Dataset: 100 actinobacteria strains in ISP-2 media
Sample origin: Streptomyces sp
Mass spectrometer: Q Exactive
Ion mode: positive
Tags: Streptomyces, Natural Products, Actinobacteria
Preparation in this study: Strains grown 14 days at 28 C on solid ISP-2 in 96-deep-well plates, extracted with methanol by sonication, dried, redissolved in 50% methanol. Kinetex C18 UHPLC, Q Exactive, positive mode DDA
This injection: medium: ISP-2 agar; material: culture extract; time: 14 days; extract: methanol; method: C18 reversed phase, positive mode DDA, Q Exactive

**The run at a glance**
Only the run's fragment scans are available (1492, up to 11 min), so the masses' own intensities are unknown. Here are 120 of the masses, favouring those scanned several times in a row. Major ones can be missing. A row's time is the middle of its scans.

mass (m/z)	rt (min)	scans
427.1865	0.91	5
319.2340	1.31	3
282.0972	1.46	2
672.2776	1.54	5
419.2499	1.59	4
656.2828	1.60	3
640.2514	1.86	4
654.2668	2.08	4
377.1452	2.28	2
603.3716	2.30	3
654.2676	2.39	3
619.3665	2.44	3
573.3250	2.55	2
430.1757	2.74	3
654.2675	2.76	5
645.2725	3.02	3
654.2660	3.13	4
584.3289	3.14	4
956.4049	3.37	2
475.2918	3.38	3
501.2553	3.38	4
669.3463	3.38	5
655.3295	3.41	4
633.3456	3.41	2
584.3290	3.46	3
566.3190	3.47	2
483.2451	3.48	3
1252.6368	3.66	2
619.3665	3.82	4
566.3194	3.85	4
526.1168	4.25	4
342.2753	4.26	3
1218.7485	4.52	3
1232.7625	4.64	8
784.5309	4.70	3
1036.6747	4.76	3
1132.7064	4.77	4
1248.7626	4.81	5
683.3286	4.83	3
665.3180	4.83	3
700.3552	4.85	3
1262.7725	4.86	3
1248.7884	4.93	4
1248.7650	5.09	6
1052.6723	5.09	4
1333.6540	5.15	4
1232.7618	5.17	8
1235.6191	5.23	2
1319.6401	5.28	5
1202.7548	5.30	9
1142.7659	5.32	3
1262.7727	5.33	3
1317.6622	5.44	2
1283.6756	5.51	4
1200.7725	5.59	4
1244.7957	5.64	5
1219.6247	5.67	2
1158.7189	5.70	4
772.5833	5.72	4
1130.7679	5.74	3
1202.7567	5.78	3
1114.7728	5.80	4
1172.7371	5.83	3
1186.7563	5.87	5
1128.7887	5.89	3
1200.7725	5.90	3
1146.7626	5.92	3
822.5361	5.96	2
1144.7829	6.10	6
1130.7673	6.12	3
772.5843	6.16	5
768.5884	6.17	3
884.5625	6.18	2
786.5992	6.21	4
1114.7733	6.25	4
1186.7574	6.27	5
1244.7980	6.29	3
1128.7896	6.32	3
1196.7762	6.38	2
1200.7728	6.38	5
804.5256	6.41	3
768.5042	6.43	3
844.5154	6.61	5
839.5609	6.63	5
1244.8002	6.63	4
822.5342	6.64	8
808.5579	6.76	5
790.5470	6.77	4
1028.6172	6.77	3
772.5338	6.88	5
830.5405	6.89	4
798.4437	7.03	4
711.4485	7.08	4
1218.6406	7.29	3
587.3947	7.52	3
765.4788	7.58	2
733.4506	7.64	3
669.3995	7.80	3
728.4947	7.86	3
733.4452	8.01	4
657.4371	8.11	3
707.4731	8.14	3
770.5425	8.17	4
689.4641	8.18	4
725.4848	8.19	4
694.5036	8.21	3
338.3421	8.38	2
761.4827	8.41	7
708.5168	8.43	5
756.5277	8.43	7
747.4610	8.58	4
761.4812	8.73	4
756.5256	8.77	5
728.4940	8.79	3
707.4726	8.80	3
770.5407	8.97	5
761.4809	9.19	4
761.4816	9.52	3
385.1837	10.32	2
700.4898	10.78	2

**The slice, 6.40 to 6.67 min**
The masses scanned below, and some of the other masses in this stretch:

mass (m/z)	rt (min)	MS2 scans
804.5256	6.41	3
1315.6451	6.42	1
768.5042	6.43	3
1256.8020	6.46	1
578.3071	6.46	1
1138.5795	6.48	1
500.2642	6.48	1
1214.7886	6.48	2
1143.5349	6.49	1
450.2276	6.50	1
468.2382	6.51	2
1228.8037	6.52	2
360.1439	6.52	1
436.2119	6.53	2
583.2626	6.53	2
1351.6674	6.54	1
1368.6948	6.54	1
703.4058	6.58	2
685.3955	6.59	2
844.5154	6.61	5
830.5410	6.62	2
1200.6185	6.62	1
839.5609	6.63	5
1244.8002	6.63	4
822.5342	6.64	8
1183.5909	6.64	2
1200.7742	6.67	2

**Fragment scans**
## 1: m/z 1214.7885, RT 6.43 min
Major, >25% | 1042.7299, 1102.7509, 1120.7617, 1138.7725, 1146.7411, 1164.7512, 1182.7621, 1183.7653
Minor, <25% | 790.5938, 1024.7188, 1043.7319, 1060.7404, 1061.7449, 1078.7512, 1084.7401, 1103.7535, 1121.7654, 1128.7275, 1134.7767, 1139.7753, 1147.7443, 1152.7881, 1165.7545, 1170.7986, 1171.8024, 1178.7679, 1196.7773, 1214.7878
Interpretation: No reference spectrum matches. Formula: undetermined. Precursor loses CH4O to 1182.7621, CO2 to 1170.7986.

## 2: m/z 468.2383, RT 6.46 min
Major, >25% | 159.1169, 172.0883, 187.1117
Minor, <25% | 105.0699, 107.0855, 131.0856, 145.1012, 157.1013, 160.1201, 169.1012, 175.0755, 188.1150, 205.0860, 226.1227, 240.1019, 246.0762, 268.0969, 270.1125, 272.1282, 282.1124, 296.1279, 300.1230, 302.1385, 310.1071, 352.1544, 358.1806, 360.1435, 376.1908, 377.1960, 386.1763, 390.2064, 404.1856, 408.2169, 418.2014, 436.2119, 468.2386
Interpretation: Ion formula C27H34NO6+; adduct and structure open. Estimated probability 0.99.
Ranked candidates for C27H37NO8 [M+H-2H2O]+: COC1CCC=C(C)C(=O)NC2=CC(=O)C(=O)C(=C2O)C2OC(C(C)C=C(C)C1O)C(OC)CC2C: 0.15 | none of these: 0.85
Fragment ions: 468.2386 C27H34NO6+ precursor | 436.2119 C26H30NO5+ (loss of CH4O) | 418.2014 C26H28NO4+ | 408.2169 C25H30NO4+ (loss of C2H4O2) | 404.1856 C25H26NO4+ | 390.2064 C25H28NO3+ (loss of C2H6O3) | 386.1763 C25H24NO3+ | 376.1908 C24H26NO3+ (loss of C3H8O3) | 360.1435 C19H22NO6+ | 358.1806 C24H24NO2+ | 352.1544 C21H22NO4+ | 310.1071 C18H16NO4+ | 302.1385 C17H20NO4+ | 300.1230 C17H18NO4+ | 296.1279 C18H18NO3+ | 282.1124 C17H16NO3+ | 272.1282 C16H18NO3+ | 270.1125 C16H16NO3+ | 268.0969 C16H14NO3+ | 246.0762 C13H12NO4+ | 240.1019 C15H14NO2+ | 226.1227 C15H16NO+ | 205.0860 C12H13O3+ | 187.1117 C13H15O+ | 175.0755 C11H11O2+ | 172.0883 C12H12O+• | 169.1012 C13H13+ | 159.1169 C12H15+ | 157.1013 C12H13+ | 145.1012 C11H13+ | 131.0856 C10H11+ | 107.0855 C8H11+ | 105.0699 C8H9+

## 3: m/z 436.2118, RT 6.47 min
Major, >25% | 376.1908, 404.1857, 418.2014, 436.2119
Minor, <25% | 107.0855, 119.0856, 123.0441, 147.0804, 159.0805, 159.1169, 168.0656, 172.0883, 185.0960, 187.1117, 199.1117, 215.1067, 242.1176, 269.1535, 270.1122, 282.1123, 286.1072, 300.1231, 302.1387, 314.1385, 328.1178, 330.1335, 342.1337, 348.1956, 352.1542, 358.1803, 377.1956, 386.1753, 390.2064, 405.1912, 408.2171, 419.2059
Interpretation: Ion formula C26H30NO5+; adduct and structure open. Estimated probability 1.00.
Fragment ions: 436.2119 C26H30NO5+ precursor | 418.2014 C26H28NO4+ (loss of H2O) | 408.2171 C25H30NO4+ (loss of CO) | 404.1857 C25H26NO4+ (loss of CH4O) | 390.2064 C25H28NO3+ (loss of CH2O2) | 386.1753 C25H24NO3+ | 376.1908 C24H26NO3+ (loss of C2H4O2) | 358.1803 C24H24NO2+ (loss of C2H6O3) | 352.1542 C21H22NO4+ (loss of C5H8O) | 348.1956 C23H26NO2+ (loss of C3H4O3) | 342.1337 C19H20NO5+ (loss of C7H10) | 330.1335 C18H20NO5+ | 328.1178 C18H18NO5+ | 314.1385 C18H20NO4+ | 302.1387 C17H20NO4+ | 300.1231 C17H18NO4+ | 286.1072 C16H16NO4+ | 282.1123 C17H16NO3+ | 270.1122 C16H16NO3+ | 269.1535 C18H21O2+ | 242.1176 C15H16NO2+ | 215.1067 C14H15O2+ | 199.1117 C14H15O+ | 187.1117 C13H15O+ | 185.0960 C13H13O+ | 172.0883 C12H12O+• | 168.0656 C8H10NO3+ | 159.1169 C12H15+ | 159.0805 C11H11O+ | 147.0804 C10H11O+ | 123.0441 C7H7O2+ | 119.0856 C9H11+ | 107.0855 C8H11+

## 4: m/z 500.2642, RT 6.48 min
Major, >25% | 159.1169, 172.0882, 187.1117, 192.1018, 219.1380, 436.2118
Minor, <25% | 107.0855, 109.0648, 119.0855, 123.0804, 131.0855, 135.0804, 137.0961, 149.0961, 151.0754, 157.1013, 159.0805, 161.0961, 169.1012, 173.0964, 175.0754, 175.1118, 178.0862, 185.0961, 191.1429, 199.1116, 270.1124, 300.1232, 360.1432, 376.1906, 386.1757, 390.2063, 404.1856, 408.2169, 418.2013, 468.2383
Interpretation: Ion formula C28H38NO7+; adduct and structure open. Estimated probability 0.97.
Fragment ions: 468.2383 C27H34NO6+ (loss of CH4O) | 436.2118 C26H30NO5+ | 418.2013 C26H28NO4+ | 408.2169 C25H30NO4+ (loss of C3H8O3) | 404.1856 C25H26NO4+ | 390.2063 C25H28NO3+ | 386.1757 C25H24NO3+ | 300.1232 C17H18NO4+ | 270.1124 C16H16NO3+ | 219.1380 C14H19O2+ | 199.1116 C14H15O+ | 192.1018 C11H14NO2+ | 191.1429 C13H19O+ | 187.1117 C13H15O+ | 185.0961 C13H13O+ | 178.0862 C10H12NO2+ | 175.1118 C12H15O+ | 175.0754 C11H11O2+ | 173.0964 C12H13O+ | 172.0882 C12H12O+• | 169.1012 C13H13+ | 161.0961 C11H13O+ | 159.1169 C12H15+ | 159.0805 C11H11O+ | 157.1013 C12H13+ | 151.0754 C9H11O2+ | 149.0961 C10H13O+ | 137.0961 C9H13O+ | 135.0804 C9H11O+ | 131.0855 C10H11+ | 123.0804 C8H11O+ | 119.0855 C9H11+ | 109.0648 C7H9O+ | 107.0855 C8H11+

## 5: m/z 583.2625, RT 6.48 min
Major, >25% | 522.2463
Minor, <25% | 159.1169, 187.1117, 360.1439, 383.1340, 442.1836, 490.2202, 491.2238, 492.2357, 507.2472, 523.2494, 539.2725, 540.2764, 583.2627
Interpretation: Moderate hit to Geldanamycin, COc1c(O)cc2c(O)c1C=C(C)CC(OC)C(O)C(C)C=C(C)C(OC(N)=O)C(OC)C=CC=C(C)C(=O)N2; C29H40N2O9 as [M+Na]+. The formula is firmer than the structure.
Fragment ions: 583.2627 C29H40N2NaO9+ precursor | 539.2725 C28H40N2NaO7+ (loss of CO2) | 522.2463 C28H37NNaO7+ (loss of CH3NO2) | 507.2472 C27H36N2NaO6+ (loss of C2H4O3) | 492.2357 C27H35NNaO6+ (loss of C2H5NO3) | 490.2202 C27H33NNaO6+ (loss of C2H7NO3) | 442.1836 C22H29NNaO7+ | 383.1340 C18H23O9+ | 360.1439 C19H22NO6+ | 187.1117 C13H15O+ | 159.1169 C12H15+

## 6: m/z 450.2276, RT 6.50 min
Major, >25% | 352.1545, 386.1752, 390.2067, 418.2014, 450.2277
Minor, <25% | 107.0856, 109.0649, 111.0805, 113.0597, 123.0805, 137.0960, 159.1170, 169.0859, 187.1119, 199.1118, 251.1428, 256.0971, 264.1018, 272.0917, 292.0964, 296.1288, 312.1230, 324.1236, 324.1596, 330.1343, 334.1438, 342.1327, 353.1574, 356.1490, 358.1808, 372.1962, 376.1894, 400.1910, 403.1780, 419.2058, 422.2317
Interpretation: Best ion formula, uncertain: C27H32NO5+. Estimated probability 0.79.
Fragment ions: 450.2277 C27H32NO5+ precursor | 422.2317 C26H32NO4+ (loss of CO) | 418.2014 C26H28NO4+ (loss of CH4O) | 400.1910 C26H26NO3+ | 390.2067 C25H28NO3+ (loss of C2H4O2) | 386.1752 C25H24NO3+ | 372.1962 C25H26NO2+ (loss of C2H6O3) | 358.1808 C24H24NO2+ (loss of C3H8O3) | 356.1490 C20H22NO5+ (loss of C7H10) | 352.1545 C21H22NO4+ (loss of C6H10O) | 334.1438 C21H20NO3+ | 330.1343 C18H20NO5+ | 324.1596 C20H22NO3+ | 324.1236 C19H18NO4+ | 312.1230 C18H18NO4+ | 296.1288 C18H18NO3+ | 292.0964 C18H14NO3+ | 272.0917 C15H14NO4+ | 264.1018 C17H14NO2+ | 256.0971 C15H14NO3+ | 251.1428 C18H19O+ | 199.1118 C14H15O+ | 187.1119 C13H15O+ | 169.0859 C9H13O3+ | 159.1170 C12H15+ | 137.0960 C9H13O+ | 123.0805 C8H11O+ | 113.0597 C6H9O2+ | 111.0805 C7H11O+ | 109.0649 C7H9O+ | 107.0856 C8H11+

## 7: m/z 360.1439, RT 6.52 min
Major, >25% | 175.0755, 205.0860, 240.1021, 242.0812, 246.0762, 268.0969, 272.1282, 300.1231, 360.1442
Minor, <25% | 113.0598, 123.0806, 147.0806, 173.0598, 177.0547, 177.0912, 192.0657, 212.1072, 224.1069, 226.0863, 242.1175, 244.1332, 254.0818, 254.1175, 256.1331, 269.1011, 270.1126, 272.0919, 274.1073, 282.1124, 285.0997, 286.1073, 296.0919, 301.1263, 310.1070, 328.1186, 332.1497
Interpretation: Ion formula C19H22NO6+; adduct and structure open. Estimated probability 0.98.
Fragment ions: 360.1442 C19H22NO6+ precursor | 332.1497 C18H22NO5+ (loss of CO) | 328.1186 C18H18NO5+ (loss of CH4O) | 310.1070 C18H16NO4+ | 300.1231 C17H18NO4+ (loss of C2H4O2) | 296.0919 C17H14NO4+ | 286.1073 C16H16NO4+ (loss of C3H6O2) | 285.0997 C16H15NO4+• | 282.1124 C17H16NO3+ (loss of C2H6O3) | 274.1073 C15H16NO4+ (loss of C4H6O2) | 272.1282 C16H18NO3+ (loss of C3H4O3) | 272.0919 C15H14NO4+ (loss of C4H8O2) | 270.1126 C16H16NO3+ (loss of C3H6O3) | 268.0969 C16H14NO3+ (loss of C3H8O3) | 256.1331 C16H18NO2+ | 254.1175 C16H16NO2+ | 254.0818 C15H12NO3+ | 246.0762 C13H12NO4+ | 244.1332 C15H18NO2+ | 242.1175 C15H16NO2+ | 242.0812 C14H12NO3+ | 240.1021 C15H14NO2+ | 226.0863 C14H12NO2+ | 224.1069 C15H14NO+ | 212.1072 C14H14NO+ | 205.0860 C12H13O3+ | 192.0657 C10H10NO3+ | 177.0912 C11H13O2+ | 177.0547 C10H9O3+ | 175.0755 C11H11O2+ | 173.0598 C11H9O2+ | 147.0806 C10H11O+ | 123.0806 C8H11O+ | 113.0598 C6H9O2+

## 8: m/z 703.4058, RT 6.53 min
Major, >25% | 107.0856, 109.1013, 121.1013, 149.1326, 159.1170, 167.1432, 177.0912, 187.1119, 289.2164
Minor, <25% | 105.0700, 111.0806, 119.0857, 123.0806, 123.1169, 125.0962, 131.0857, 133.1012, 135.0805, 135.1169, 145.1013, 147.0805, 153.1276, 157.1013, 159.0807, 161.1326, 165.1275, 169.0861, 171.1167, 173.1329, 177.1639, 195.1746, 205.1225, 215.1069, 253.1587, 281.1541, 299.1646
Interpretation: Ion C39H59O11+, likely [M+H]+ of C39H58O11; structure open. Estimated probability 0.85.
Fragment ions: 299.1646 C19H23O3+ | 289.2164 C19H29O2+ | 281.1541 C19H21O2+ | 253.1587 C18H21O+ | 215.1069 C14H15O2+ | 205.1225 C13H17O2+ | 195.1746 C13H23O+ | 187.1119 C13H15O+ | 177.1639 C13H21+ | 177.0912 C11H13O2+ | 173.1329 C13H17+ | 171.1167 C13H15+ | 169.0861 C9H13O3+ | 167.1432 C11H19O+ | 165.1275 C11H17O+ | 161.1326 C12H17+ | 159.1170 C12H15+ | 159.0807 C11H11O+ | 157.1013 C12H13+ | 153.1276 C10H17O+ | 149.1326 C11H17+ | 147.0805 C10H11O+ | 145.1013 C11H13+ | 135.1169 C10H15+ | 135.0805 C9H11O+ | 133.1012 C10H13+ | 131.0857 C10H11+ | 125.0962 C8H13O+ | 123.1169 C9H15+ | 123.0806 C8H11O+ | 121.1013 C9H13+ | 119.0857 C9H11+ | 111.0806 C7H11O+ | 109.1013 C8H13+ | 107.0856 C8H11+ | 105.0700 C8H9+

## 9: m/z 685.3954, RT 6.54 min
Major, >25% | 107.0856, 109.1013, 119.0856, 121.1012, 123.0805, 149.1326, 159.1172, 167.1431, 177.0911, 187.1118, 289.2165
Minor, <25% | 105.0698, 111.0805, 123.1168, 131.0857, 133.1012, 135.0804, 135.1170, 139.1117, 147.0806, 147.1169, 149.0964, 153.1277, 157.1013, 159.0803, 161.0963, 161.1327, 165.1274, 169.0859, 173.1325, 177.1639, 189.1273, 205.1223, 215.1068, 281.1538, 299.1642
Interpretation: Appears at about the same time as scan 8, and the two masses fit one molecule, C39H58O11, as [M+H]+ there and [M+H-H2O]+ here. So this ion is probably C39H57O10+.
Fragment ions: 299.1642 C19H23O3+ | 289.2165 C19H29O2+ | 281.1538 C19H21O2+ | 215.1068 C14H15O2+ | 205.1223 C13H17O2+ | 189.1273 C13H17O+ | 187.1118 C13H15O+ | 177.1639 C13H21+ | 177.0911 C11H13O2+ | 173.1325 C13H17+ | 169.0859 C9H13O3+ | 167.1431 C11H19O+ | 165.1274 C11H17O+ | 161.1327 C12H17+ | 161.0963 C11H13O+ | 159.1172 C12H15+ | 159.0803 C11H11O+ | 157.1013 C12H13+ | 153.1277 C10H17O+ | 149.1326 C11H17+ | 149.0964 C10H13O+ | 147.1169 C11H15+ | 147.0806 C10H11O+ | 139.1117 C9H15O+ | 135.1170 C10H15+ | 135.0804 C9H11O+ | 133.1012 C10H13+ | 131.0857 C10H11+ | 123.1168 C9H15+ | 123.0805 C8H11O+ | 121.1012 C9H13+ | 119.0856 C9H11+ | 111.0805 C7H11O+ | 109.1013 C8H13+ | 107.0856 C8H11+ | 105.0698 C8H9+

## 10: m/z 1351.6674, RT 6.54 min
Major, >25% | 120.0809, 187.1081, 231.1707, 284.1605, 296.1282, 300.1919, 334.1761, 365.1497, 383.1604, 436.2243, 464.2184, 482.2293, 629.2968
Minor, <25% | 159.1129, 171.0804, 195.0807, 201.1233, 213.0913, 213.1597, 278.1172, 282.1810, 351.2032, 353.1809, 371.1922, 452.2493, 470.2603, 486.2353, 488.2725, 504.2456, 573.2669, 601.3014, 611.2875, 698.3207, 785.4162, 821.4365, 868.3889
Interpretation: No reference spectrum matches. Formula: undetermined. Fragments with one fitting formula: 159.1129 C7H15N2O2+, 120.0809 C8H10N+.

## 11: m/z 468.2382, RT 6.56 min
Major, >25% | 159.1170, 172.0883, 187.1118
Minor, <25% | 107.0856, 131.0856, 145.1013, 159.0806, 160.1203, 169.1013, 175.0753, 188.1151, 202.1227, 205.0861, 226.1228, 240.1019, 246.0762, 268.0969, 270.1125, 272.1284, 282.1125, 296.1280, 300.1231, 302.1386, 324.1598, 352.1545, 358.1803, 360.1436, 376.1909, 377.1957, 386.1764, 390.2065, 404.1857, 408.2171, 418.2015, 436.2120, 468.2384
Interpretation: Ion formula C27H34NO6+; adduct and structure open. Estimated probability 0.99.
Ranked candidates for C27H37NO8 [M+H-2H2O]+: COC1CCC=C(C)C(=O)NC2=CC(=O)C(=O)C(=C2O)C2OC(C(C)C=C(C)C1O)C(OC)CC2C: 0.15 | none of these: 0.85
Fragment ions: 468.2384 C27H34NO6+ precursor | 436.2120 C26H30NO5+ (loss of CH4O) | 418.2015 C26H28NO4+ | 408.2171 C25H30NO4+ (loss of C2H4O2) | 404.1857 C25H26NO4+ | 390.2065 C25H28NO3+ (loss of C2H6O3) | 386.1764 C25H24NO3+ | 376.1909 C24H26NO3+ (loss of C3H8O3) | 360.1436 C19H22NO6+ | 358.1803 C24H24NO2+ | 352.1545 C21H22NO4+ | 324.1598 C20H22NO3+ | 302.1386 C17H20NO4+ | 300.1231 C17H18NO4+ | 296.1280 C18H18NO3+ | 282.1125 C17H16NO3+ | 272.1284 C16H18NO3+ | 270.1125 C16H16NO3+ | 268.0969 C16H14NO3+ | 246.0762 C13H12NO4+ | 240.1019 C15H14NO2+ | 226.1228 C15H16NO+ | 205.0861 C12H13O3+ | 202.1227 C13H16NO+ | 187.1118 C13H15O+ | 175.0753 C11H11O2+ | 172.0883 C12H12O+• | 169.1013 C13H13+ | 159.1170 C12H15+ | 159.0806 C11H11O+ | 145.1013 C11H13+ | 131.0856 C10H11+ | 107.0856 C8H11+

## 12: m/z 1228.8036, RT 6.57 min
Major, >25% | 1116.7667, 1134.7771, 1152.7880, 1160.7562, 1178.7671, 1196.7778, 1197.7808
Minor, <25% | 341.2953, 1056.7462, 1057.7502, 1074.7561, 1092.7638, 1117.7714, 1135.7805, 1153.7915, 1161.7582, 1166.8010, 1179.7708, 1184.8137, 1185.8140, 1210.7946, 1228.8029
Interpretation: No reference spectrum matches. Formula: undetermined. Precursor loses CH4O to 1196.7778, CO2 to 1184.8137.

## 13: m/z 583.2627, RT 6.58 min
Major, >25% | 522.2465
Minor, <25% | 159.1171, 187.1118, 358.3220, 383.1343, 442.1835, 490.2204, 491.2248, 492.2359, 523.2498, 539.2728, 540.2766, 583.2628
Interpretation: Level 3: C29H40N2O9 | [M+Na]+ | Geldanamycin or isomer | COc1c(O)cc2c(O)c1C=C(C)CC(OC)C(O)C(C)C=C(C)C(OC(N)=O)C(OC)C=CC=C(C)C(=O)N2.
Fragment ions: 583.2628 C29H40N2NaO9+ precursor | 539.2728 C28H40N2NaO7+ (loss of CO2) | 522.2465 C28H37NNaO7+ (loss of CH3NO2) | 492.2359 C27H35NNaO6+ (loss of C2H5NO3) | 490.2204 C27H33NNaO6+ (loss of C2H7NO3) | 442.1835 C22H29NNaO7+ | 383.1343 C18H23O9+ | 187.1118 C13H15O+ | 159.1171 C12H15+

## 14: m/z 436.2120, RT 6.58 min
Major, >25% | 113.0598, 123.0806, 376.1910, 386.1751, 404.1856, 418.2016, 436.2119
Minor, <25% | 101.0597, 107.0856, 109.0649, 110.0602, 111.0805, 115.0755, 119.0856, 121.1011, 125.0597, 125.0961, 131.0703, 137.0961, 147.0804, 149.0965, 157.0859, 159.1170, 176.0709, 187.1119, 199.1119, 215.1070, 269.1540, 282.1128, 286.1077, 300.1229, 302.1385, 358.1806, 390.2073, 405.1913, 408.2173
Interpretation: Ion formula C26H30NO5+; adduct and structure open. Estimated probability 0.99.
Fragment ions: 436.2119 C26H30NO5+ precursor | 418.2016 C26H28NO4+ (loss of H2O) | 408.2173 C25H30NO4+ (loss of CO) | 404.1856 C25H26NO4+ (loss of CH4O) | 390.2073 C25H28NO3+ (loss of CH2O2) | 386.1751 C25H24NO3+ | 376.1910 C24H26NO3+ (loss of C2H4O2) | 358.1806 C24H24NO2+ (loss of C2H6O3) | 302.1385 C17H20NO4+ | 300.1229 C17H18NO4+ | 286.1077 C16H16NO4+ | 282.1128 C17H16NO3+ | 269.1540 C18H21O2+ | 215.1070 C14H15O2+ | 199.1119 C14H15O+ | 187.1119 C13H15O+ | 176.0709 C10H10NO2+ | 159.1170 C12H15+ | 157.0859 C8H13O3+ | 149.0965 C10H13O+ | 147.0804 C10H11O+ | 137.0961 C9H13O+ | 131.0703 C6H11O3+ | 125.0961 C8H13O+ | 125.0597 C7H9O2+ | 123.0806 C8H11O+ | 121.1011 C9H13+ | 119.0856 C9H11+ | 115.0755 C6H11O2+ | 113.0598 C6H9O2+ | 111.0805 C7H11O+ | 110.0602 C6H8NO+ | 109.0649 C7H9O+ | 107.0856 C8H11+ | 101.0597 C5H9O2+

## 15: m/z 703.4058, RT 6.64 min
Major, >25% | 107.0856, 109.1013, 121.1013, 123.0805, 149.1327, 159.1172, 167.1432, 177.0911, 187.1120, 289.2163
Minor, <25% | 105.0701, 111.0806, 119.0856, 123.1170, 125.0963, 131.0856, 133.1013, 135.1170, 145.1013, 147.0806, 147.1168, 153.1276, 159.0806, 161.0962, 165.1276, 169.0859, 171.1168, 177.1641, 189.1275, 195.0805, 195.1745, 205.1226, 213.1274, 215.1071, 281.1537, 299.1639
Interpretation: Ion formula C39H59O11+; adduct and structure open. Estimated probability 0.99.
Fragment ions: 299.1639 C19H23O3+ | 289.2163 C19H29O2+ | 281.1537 C19H21O2+ | 215.1071 C14H15O2+ | 213.1274 C15H17O+ | 205.1226 C13H17O2+ | 195.1745 C13H23O+ | 195.0805 C14H11O+ | 189.1275 C13H17O+ | 187.1120 C13H15O+ | 177.1641 C13H21+ | 177.0911 C11H13O2+ | 171.1168 C13H15+ | 169.0859 C9H13O3+ | 167.1432 C11H19O+ | 165.1276 C11H17O+ | 161.0962 C11H13O+ | 159.1172 C12H15+ | 159.0806 C11H11O+ | 153.1276 C10H17O+ | 149.1327 C11H17+ | 147.1168 C11H15+ | 147.0806 C10H11O+ | 145.1013 C11H13+ | 135.1170 C10H15+ | 133.1013 C10H13+ | 131.0856 C10H11+ | 125.0963 C8H13O+ | 123.1170 C9H15+ | 123.0805 C8H11O+ | 121.1013 C9H13+ | 119.0856 C9H11+ | 111.0806 C7H11O+ | 109.1013 C8H13+ | 107.0856 C8H11+ | 105.0701 C8H9+

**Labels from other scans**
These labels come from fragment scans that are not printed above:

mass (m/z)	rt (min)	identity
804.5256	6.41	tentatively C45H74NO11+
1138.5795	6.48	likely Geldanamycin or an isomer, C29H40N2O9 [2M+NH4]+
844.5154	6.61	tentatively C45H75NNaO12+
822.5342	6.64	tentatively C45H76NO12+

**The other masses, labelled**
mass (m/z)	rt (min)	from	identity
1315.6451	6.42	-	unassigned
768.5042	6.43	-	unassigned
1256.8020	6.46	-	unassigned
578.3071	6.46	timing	probably [M+NH4]+ of the molecule that gives 1138.5795 (likely Geldanamycin or an isomer)
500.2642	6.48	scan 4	C28H38NO7+
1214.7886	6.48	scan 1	unassigned
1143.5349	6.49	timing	probably [2M+Na]+ of the molecule that gives 1138.5795 (likely Geldanamycin or an isomer)
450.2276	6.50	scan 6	tentatively C27H32NO5+
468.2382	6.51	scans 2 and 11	C27H34NO6+
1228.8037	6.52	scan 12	unassigned
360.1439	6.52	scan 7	C19H22NO6+
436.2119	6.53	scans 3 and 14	C26H30NO5+
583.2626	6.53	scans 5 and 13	tentatively Geldanamycin or an isomer, C29H40N2O9 [M+Na]+
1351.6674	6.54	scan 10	unassigned
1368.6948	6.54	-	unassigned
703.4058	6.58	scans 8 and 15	probably C39H58O11 [M+H]+
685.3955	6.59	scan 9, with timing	probably [M+H-H2O]+ of the molecule that gives 703.4058 (C39H58O11)
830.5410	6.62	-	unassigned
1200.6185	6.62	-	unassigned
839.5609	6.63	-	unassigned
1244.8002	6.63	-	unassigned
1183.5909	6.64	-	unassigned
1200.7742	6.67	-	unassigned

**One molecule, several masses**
- At 6.48 min, 3 masses probably come from one molecule, likely Geldanamycin or an isomer (C29H40N2O9): 1138.5795 [2M+NH4]+, 578.3071 [M+NH4]+ and 1143.5349 [2M+Na]+.
- At 6.58 min, 2 masses probably come from one molecule, C39H58O11: 703.4058 [M+H]+ and 685.3955 [M+H-H2O]+.